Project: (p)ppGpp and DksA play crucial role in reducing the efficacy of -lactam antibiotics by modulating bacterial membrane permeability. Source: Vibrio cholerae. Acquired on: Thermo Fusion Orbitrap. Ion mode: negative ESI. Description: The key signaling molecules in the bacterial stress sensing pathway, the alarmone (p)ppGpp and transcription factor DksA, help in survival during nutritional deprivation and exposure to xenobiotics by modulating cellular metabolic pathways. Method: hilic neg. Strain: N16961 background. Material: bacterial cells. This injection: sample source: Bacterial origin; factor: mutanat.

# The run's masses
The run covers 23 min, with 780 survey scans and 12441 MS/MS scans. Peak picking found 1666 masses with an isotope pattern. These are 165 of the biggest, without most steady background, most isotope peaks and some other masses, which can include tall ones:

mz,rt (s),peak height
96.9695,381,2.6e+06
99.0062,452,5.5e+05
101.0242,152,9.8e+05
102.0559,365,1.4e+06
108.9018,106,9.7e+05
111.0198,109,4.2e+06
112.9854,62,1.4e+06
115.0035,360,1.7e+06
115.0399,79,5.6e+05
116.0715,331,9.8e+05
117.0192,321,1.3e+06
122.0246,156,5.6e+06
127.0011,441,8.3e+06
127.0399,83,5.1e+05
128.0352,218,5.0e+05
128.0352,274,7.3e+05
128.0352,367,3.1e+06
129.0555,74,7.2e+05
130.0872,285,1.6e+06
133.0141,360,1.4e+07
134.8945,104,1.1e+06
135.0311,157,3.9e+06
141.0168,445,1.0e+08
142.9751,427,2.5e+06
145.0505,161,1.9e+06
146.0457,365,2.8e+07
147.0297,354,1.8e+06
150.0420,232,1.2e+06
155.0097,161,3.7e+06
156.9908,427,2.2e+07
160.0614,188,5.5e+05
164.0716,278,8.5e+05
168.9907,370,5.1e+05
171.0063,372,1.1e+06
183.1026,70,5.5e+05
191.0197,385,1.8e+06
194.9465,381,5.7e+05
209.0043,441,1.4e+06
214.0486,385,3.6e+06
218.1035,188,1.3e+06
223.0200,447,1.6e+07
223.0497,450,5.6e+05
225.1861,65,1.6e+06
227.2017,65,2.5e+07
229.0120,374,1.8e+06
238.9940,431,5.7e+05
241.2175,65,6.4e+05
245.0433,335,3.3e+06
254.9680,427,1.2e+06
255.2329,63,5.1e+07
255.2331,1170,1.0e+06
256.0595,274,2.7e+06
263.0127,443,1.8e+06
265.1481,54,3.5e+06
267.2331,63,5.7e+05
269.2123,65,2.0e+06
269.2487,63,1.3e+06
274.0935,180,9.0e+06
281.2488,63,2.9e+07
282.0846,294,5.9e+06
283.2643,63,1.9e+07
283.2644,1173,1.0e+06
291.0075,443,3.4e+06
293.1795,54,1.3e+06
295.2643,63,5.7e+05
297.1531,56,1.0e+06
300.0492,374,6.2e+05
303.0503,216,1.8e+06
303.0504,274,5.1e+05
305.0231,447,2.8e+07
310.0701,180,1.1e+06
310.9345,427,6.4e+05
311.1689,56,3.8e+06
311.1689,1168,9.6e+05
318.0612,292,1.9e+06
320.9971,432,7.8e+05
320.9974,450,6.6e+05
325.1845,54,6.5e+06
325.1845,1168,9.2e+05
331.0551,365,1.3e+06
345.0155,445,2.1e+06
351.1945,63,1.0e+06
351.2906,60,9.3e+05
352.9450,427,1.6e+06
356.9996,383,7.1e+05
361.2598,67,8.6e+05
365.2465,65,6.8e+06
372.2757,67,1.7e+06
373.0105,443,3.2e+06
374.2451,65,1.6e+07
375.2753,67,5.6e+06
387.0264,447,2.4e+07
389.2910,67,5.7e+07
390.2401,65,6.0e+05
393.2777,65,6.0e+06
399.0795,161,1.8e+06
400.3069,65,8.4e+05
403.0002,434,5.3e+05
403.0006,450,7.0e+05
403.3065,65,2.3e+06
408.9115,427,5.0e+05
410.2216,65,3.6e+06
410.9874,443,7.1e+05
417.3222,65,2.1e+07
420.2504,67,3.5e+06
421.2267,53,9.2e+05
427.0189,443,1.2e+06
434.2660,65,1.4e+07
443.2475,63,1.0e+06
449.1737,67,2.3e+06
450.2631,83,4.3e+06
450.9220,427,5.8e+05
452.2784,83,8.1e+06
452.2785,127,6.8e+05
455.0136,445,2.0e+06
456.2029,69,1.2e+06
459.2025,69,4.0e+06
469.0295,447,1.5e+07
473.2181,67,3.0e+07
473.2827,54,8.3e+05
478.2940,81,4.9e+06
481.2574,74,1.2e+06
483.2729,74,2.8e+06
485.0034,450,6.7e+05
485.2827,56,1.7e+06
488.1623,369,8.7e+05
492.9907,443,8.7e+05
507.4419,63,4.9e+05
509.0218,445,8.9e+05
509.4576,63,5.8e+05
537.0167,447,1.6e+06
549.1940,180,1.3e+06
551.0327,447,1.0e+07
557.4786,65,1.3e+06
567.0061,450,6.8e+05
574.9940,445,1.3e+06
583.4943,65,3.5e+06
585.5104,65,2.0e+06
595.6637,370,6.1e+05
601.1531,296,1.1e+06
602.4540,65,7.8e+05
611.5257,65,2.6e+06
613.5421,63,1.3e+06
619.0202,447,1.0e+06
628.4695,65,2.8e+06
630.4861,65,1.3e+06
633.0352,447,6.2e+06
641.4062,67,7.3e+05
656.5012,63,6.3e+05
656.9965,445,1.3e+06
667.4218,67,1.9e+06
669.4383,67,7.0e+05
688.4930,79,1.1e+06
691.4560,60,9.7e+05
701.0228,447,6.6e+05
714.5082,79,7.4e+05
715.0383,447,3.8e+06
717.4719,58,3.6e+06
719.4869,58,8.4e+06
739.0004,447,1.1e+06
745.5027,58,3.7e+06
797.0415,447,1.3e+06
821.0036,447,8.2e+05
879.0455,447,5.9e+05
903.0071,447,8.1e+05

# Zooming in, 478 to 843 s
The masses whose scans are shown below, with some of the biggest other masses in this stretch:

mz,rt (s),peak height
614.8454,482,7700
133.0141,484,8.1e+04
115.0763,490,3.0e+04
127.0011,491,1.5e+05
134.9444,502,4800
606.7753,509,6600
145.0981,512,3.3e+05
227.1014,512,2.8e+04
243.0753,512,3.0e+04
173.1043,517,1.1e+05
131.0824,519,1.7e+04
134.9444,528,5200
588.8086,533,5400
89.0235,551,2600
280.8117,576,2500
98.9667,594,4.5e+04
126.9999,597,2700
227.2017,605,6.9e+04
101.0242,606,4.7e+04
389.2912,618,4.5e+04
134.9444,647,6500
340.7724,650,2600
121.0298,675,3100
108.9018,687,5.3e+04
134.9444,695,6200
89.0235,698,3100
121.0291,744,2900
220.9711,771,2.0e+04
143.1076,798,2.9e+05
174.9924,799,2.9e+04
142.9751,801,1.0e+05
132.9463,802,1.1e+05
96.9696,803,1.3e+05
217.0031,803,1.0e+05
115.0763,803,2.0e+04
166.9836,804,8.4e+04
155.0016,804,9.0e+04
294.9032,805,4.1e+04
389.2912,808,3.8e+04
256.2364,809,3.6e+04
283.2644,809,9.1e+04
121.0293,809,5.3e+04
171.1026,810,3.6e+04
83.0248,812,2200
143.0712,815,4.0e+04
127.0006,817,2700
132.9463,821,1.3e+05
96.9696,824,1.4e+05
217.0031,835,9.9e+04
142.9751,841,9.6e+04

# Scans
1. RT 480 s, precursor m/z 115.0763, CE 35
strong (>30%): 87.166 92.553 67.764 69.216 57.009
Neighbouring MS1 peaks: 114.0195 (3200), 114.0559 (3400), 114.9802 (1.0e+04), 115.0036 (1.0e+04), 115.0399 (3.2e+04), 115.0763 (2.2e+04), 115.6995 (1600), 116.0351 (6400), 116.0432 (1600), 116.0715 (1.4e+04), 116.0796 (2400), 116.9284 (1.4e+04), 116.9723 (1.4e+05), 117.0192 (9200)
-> The ion is C6H11O2-. A better scan would help confirm this. Much of the strong signal is not assigned to this ion. The spectrum may be mixed.

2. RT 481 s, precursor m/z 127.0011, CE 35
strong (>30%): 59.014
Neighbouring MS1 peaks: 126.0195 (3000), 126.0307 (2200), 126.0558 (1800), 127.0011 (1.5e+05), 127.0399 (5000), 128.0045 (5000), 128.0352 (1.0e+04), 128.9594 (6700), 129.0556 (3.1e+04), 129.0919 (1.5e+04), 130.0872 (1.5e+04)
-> Best ion formula, uncertain: C3H4NaO4-. Another ion of the same compound would help confirm this.
Fragment ions:
  m/z 59.014 C2H3O2-

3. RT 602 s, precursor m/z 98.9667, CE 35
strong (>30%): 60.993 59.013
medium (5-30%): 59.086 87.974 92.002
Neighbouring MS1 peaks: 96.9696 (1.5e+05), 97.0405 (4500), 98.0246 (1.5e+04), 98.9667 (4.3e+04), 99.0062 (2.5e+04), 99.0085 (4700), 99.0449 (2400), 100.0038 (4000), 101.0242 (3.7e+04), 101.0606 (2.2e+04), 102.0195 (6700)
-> No annotation.

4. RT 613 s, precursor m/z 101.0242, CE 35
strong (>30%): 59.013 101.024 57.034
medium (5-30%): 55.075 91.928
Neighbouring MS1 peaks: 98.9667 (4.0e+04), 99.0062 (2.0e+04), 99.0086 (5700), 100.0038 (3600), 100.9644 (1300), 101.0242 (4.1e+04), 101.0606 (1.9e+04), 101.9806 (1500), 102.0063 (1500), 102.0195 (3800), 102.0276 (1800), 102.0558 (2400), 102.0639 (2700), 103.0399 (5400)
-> The ion is C4H5O3-.
Fragment ions:
  m/z 101.024 precursor
  m/z 59.013 C2H3O2-
  m/z 57.034 C3H5O-

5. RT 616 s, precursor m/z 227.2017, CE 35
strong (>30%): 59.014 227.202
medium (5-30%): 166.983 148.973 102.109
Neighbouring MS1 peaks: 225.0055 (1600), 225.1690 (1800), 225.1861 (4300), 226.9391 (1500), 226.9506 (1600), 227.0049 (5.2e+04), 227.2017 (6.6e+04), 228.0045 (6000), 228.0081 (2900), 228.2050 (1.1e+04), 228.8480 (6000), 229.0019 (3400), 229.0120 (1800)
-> Likely formula C14H28O2 ([M-H]-, ion C14H27O2-).
Chance of each structure for C14H28O2 [M-H]-:
  Dodecyl acetate, CCCCCCCCCCCCOC(C)=O, p=11%
  Myristic acid, CCCCCCCCCCCCCC(=O)O, p=10%
  something else, p=79%
Fragment ions:
  m/z 227.202 precursor
  m/z 59.014 C2H3O2-

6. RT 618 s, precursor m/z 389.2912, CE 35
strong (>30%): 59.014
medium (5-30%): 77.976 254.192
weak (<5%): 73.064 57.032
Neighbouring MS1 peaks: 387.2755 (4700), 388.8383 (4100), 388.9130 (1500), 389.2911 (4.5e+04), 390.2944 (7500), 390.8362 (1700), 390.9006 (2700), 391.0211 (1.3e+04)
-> The ion is C21H41O6-.
Chance of each structure:
  12,19,20,21-tetrahydroxyhenicosanoic acid, O=C(O)CCCCCCCCCCC(O)CCCCCCC(O)C(O)CO as [M-H]-, p=5%
  10-(2,3-dihydroxypropoxy)-9-hydroxyoctadecanoic acid, CCCCCCCCC(OCC(O)CO)C(O)CCCCCCCC(=O)O as [M-H]-, p=4%
  Solutol HS 15, CCCCCCC(O)CCCCCCCCCCC(=O)OCCO as [M+HCOO]-, p=4%
  something else, p=87%
Fragment ions:
  m/z 59.014 C2H3O2-

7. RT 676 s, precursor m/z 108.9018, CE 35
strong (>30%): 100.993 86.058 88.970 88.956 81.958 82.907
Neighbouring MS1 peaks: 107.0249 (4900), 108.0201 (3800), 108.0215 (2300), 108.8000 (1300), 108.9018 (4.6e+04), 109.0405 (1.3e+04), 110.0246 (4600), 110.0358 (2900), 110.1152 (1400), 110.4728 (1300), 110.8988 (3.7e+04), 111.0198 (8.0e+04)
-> Reads as inorganic or metal-containing ion.

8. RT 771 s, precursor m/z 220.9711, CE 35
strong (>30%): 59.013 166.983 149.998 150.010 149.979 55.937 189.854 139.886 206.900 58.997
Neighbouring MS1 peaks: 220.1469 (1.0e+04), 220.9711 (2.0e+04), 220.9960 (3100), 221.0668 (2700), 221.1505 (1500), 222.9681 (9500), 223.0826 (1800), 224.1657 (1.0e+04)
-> Reads as inorganic or metal-containing ion.

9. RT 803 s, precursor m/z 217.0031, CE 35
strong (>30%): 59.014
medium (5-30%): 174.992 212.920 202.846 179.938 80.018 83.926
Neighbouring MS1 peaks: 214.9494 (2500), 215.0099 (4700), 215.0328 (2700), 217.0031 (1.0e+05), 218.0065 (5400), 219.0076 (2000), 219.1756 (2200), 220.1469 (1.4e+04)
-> Mass differences fit C2H2O to 174.992. Formula candidates: C4H11O6P2- 0.21; C5H5N4O4S- 0.16.

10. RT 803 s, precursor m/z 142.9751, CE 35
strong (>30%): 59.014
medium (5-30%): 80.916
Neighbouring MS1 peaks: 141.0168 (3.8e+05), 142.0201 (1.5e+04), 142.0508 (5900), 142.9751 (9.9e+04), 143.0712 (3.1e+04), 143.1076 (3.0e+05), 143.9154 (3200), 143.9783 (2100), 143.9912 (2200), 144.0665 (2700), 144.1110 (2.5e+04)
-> Best ion formula, uncertain: C2H4ClO5-. Another ion of the same compound would help confirm this. The spectrum may be mixed.

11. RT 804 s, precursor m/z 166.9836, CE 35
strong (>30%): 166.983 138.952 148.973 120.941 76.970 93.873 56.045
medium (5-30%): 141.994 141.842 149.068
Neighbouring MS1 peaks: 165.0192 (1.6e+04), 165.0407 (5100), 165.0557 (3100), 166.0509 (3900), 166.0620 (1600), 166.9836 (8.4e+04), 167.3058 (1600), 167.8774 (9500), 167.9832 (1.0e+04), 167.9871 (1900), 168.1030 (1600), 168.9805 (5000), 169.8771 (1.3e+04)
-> Reads as inorganic or metal-containing ion.

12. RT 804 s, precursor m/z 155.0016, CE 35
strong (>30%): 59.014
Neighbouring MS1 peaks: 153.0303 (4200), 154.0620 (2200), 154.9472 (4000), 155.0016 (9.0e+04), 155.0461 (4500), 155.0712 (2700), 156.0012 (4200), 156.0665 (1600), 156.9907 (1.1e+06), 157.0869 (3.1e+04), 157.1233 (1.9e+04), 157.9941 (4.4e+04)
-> Best ion formula, uncertain: C3H7O5S-. This spectrum alone may not be enough to confirm it.
Chance of each structure for C3H8O5S [M-H]-:
  LLQ, O=S(=O)(O)CC(O)CO, p=45%
  2,2-dihydroxypropane-1-sulfonic acid, CC(O)(O)CS(=O)(=O)O, p=3%
  something else, p=52%
Fragment ions:
  m/z 59.014 C2H3O2-

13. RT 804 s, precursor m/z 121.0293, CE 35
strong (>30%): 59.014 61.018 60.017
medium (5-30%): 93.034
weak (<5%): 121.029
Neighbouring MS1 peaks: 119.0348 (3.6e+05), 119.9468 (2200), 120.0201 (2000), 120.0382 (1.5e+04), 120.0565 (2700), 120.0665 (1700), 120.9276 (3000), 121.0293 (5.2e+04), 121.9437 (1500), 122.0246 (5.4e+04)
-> Likely formula C7H6O2 ([M-H]-, ion C7H5O2-).

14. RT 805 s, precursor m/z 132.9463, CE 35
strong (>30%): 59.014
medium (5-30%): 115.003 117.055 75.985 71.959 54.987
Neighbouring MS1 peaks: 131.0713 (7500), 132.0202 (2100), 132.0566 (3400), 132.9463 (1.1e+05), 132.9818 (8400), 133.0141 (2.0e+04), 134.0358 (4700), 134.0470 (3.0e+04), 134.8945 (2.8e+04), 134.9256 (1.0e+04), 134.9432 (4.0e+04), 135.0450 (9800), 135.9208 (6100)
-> Not annotated.

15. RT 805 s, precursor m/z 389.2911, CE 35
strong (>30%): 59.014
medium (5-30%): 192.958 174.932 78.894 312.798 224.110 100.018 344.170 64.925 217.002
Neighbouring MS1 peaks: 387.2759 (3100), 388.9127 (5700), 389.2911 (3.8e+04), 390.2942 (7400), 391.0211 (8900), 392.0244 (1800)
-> Best ion formula, uncertain: C21H41O6-.
Fragment ions:
  m/z 59.014 C2H3O2-

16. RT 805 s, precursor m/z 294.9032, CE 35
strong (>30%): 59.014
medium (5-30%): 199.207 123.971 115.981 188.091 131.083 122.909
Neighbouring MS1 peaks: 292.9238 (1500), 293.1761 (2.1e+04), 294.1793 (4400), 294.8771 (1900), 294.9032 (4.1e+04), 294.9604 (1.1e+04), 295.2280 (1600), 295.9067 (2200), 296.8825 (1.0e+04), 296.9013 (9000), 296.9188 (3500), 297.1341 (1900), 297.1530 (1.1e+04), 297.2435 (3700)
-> Likely salt cluster ion: C4H6O8ClK2-. A better scan would help confirm this.

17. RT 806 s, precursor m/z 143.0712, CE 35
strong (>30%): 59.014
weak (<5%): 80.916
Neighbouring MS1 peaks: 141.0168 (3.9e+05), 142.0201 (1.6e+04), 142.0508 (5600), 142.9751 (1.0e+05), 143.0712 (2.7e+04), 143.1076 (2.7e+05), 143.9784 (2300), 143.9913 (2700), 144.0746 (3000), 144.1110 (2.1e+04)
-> Likely formula C7H12O3 ([M-H]-, ion C7H11O3-). The spectrum may be mixed.
Fragment ions:
  m/z 59.014 C2H3O2-

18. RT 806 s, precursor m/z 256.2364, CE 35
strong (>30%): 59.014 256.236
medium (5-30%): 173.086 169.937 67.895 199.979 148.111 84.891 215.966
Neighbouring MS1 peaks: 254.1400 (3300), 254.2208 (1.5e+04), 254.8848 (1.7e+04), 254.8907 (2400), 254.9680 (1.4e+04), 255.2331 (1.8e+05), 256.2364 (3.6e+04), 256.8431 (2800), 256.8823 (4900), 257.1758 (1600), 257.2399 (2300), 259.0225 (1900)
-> The ion is C16H31O2-. What was isolated is the M+1 isotope of that ion.

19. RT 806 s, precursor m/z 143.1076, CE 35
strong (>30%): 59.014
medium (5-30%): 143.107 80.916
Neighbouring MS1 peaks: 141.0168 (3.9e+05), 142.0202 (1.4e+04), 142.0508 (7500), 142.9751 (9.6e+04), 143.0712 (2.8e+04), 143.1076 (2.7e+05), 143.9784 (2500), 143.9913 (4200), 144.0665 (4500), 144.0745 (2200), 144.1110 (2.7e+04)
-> Likely formula C8H16O2 ([M-H]-, ion C8H15O2-).
Chance of each structure for C8H16O2 [M-H]-:
  Hexyl acetate, CCCCCCOC(C)=O, p=25%
  something else, p=75%
Fragment ions:
  m/z 143.107 precursor
  m/z 59.014 C2H3O2-

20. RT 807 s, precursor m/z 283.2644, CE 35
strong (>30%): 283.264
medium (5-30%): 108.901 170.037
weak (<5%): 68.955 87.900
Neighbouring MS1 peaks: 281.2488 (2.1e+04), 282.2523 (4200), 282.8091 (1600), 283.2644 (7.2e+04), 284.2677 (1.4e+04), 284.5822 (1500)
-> Best ion formula, uncertain: C18H35O2-.

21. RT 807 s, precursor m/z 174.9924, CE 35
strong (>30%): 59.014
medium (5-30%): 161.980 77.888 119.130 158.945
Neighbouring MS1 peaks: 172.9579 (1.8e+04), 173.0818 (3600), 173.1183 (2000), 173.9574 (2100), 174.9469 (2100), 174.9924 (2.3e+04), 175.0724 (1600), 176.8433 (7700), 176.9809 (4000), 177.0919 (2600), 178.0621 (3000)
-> Not annotated.

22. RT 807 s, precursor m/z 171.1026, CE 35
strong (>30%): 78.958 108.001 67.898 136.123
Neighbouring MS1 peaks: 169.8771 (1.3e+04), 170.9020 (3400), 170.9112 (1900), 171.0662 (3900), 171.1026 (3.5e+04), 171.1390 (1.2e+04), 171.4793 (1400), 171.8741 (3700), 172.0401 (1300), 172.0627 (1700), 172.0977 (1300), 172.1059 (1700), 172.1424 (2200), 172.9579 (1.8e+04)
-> Best ion formula, uncertain: C9H15O3-. Much of the strong signal is not assigned to this ion.

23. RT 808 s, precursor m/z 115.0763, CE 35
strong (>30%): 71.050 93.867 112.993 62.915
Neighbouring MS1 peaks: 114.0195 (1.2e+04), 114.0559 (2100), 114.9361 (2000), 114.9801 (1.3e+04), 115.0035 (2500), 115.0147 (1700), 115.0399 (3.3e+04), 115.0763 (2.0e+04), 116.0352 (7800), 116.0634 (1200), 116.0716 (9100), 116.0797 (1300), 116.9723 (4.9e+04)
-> Best ion formula, uncertain: C6H11O2-. Much of the strong signal is not assigned to this ion. The spectrum may be mixed.

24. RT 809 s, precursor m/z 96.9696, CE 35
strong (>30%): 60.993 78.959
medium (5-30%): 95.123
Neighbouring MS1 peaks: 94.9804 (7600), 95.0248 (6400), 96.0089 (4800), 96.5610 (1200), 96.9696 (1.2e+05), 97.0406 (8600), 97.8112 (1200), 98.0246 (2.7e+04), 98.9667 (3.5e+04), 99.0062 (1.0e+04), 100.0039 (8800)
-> Best ion formula, uncertain: CH2ClO3-. A better scan would help confirm this.
Fragment ions:
  m/z 78.959 CClO2-
  m/z 60.993 CHO3-

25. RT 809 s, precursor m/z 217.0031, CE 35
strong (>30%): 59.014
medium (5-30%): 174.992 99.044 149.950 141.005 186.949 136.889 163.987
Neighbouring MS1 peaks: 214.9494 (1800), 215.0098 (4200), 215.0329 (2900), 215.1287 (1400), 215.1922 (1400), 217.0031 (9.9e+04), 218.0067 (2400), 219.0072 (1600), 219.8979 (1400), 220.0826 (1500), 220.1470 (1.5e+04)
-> Mass differences fit C2H2O to 174.992.

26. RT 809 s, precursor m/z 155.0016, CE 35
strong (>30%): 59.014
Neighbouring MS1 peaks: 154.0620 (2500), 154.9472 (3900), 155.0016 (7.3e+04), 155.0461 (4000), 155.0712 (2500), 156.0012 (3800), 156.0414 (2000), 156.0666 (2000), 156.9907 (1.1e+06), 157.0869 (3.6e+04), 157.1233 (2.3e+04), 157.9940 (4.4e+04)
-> Best ion formula, uncertain: C3H7O5S-. This spectrum alone may not be enough to confirm it.
Chance of each structure for C3H8O5S [M-H]-:
  LLQ, O=S(=O)(O)CC(O)CO, p=45%
  2,2-dihydroxypropane-1-sulfonic acid, CC(O)(O)CS(=O)(=O)O, p=3%
  something else, p=52%
Fragment ions:
  m/z 59.014 C2H3O2-

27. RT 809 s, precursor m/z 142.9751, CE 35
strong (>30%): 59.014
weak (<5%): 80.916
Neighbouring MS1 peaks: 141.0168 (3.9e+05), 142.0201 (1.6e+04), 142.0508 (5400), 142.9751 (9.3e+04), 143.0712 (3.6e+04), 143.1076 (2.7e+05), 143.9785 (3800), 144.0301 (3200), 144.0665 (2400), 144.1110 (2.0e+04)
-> Best ion formula, uncertain: C2H4ClO5-. Another ion of the same compound would help confirm this. The spectrum may be mixed.

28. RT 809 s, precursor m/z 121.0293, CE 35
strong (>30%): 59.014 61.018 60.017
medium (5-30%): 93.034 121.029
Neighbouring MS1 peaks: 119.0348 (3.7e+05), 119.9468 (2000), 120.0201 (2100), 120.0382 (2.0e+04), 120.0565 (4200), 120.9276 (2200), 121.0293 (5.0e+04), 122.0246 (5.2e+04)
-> Likely formula C7H6O2 ([M-H]-, ion C7H5O2-).

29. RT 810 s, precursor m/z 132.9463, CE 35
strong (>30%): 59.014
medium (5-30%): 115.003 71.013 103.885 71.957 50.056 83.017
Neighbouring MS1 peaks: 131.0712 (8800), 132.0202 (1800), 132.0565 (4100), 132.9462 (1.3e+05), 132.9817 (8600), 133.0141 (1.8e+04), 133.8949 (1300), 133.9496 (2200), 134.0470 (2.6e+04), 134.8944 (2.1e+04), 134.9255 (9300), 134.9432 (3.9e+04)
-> Unknown.

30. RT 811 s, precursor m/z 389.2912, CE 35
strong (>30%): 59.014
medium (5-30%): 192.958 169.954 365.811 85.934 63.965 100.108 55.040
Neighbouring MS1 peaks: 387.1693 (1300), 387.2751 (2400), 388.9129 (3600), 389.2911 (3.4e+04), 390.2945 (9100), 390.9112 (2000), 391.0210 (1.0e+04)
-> Best ion formula, uncertain: C21H41O6-.
Fragment ions:
  m/z 59.014 C2H3O2-

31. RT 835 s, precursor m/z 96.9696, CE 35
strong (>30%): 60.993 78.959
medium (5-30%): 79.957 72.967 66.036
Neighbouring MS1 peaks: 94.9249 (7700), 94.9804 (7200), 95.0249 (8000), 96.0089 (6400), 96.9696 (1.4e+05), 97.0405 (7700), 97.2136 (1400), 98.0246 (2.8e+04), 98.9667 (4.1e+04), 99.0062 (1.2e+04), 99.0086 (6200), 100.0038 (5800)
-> Best ion formula, uncertain: CH2ClO3-. A better scan would help confirm this.
Fragment ions:
  m/z 78.959 CClO2-
  m/z 60.993 CHO3-

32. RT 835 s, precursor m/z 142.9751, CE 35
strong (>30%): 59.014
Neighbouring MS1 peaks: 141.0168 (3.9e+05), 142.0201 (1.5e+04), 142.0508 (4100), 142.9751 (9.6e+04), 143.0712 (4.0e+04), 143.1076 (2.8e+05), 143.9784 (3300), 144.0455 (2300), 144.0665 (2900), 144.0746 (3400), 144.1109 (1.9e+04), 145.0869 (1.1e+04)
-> Best ion formula, uncertain: C2H4ClO5-. Another ion of the same compound would help confirm this. The spectrum may be mixed.

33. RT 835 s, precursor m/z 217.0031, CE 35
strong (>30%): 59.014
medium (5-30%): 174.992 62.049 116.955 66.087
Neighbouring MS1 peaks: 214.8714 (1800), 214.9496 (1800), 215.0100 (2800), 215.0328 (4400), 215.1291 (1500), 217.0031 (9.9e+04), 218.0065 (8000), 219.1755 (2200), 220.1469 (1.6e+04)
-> Mass differences fit C2H2O to 174.992. Formula candidates: C4H11O6P2- 0.12.

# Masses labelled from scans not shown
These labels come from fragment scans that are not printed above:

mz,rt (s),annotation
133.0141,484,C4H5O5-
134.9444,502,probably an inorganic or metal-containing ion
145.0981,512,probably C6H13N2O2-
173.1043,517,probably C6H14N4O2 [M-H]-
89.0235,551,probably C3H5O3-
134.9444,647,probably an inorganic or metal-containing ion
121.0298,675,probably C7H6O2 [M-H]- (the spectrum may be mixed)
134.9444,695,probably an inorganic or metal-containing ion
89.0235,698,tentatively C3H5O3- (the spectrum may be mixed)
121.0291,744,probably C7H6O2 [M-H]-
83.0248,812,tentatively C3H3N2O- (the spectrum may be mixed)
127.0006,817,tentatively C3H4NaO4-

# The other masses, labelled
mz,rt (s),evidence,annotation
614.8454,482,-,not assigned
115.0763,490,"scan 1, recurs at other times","probably C6H11O2- (the spectrum may be mixed) (perhaps background, or a peak's tail)"
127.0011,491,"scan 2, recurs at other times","tentatively C3H4NaO4- (perhaps background, or a peak's tail)"
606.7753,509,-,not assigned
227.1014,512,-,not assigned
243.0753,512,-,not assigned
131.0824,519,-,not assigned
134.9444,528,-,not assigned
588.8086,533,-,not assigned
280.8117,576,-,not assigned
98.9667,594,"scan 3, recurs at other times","not assigned (perhaps background, or a peak's tail)"
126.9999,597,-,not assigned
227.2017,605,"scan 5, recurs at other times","probably C14H28O2 [M-H]- (perhaps background, or a peak's tail)"
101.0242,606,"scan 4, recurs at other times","C4H5O3- (perhaps background, or a peak's tail)"
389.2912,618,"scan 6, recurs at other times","C21H41O6- (perhaps background, or a peak's tail)"
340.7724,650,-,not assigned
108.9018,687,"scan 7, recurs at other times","probably an inorganic or metal-containing ion (perhaps background, or a peak's tail)"
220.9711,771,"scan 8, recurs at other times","probably an inorganic or metal-containing ion (perhaps background, or a peak's tail)"
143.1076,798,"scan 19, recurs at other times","probably C8H16O2 [M-H]- (perhaps background, or a peak's tail)"
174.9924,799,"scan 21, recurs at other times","not assigned (perhaps background, or a peak's tail)"
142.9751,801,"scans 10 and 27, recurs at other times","tentatively C2H4ClO5- (the spectrum may be mixed) (perhaps background, or a peak's tail)"
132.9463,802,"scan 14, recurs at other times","not assigned (perhaps background, or a peak's tail)"
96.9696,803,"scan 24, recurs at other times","tentatively CH2ClO3- (perhaps background, or a peak's tail)"
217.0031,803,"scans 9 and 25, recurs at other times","not assigned (perhaps background, or a peak's tail)"
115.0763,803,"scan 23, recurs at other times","tentatively C6H11O2- (the spectrum may be mixed) (perhaps background, or a peak's tail)"
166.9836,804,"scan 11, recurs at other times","probably an inorganic or metal-containing ion (perhaps background, or a peak's tail)"
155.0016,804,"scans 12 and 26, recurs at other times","tentatively C3H7O5S- (perhaps background, or a peak's tail)"
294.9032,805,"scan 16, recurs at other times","probably a salt cluster ion (perhaps background, or a peak's tail)"
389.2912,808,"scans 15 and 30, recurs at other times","tentatively C21H41O6- (perhaps background, or a peak's tail)"
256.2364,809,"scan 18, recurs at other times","perhaps an isotope peak of C16H31O2- (perhaps background, or a peak's tail)"
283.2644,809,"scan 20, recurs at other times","tentatively C18H35O2- (perhaps background, or a peak's tail)"
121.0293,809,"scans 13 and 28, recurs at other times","probably C7H6O2 [M-H]- (perhaps background, or a peak's tail)"
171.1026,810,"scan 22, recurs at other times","tentatively C9H15O3- (the spectrum may be mixed) (perhaps background, or a peak's tail)"
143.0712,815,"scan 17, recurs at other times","probably C7H12O3 [M-H]- (the spectrum may be mixed) (perhaps background, or a peak's tail)"
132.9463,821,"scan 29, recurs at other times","not assigned (perhaps background, or a peak's tail)"
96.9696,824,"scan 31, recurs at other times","tentatively CH2ClO3- (perhaps background, or a peak's tail)"
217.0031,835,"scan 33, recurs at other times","not assigned (perhaps background, or a peak's tail)"
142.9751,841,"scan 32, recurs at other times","tentatively C2H4ClO5- (the spectrum may be mixed) (perhaps background, or a peak's tail)"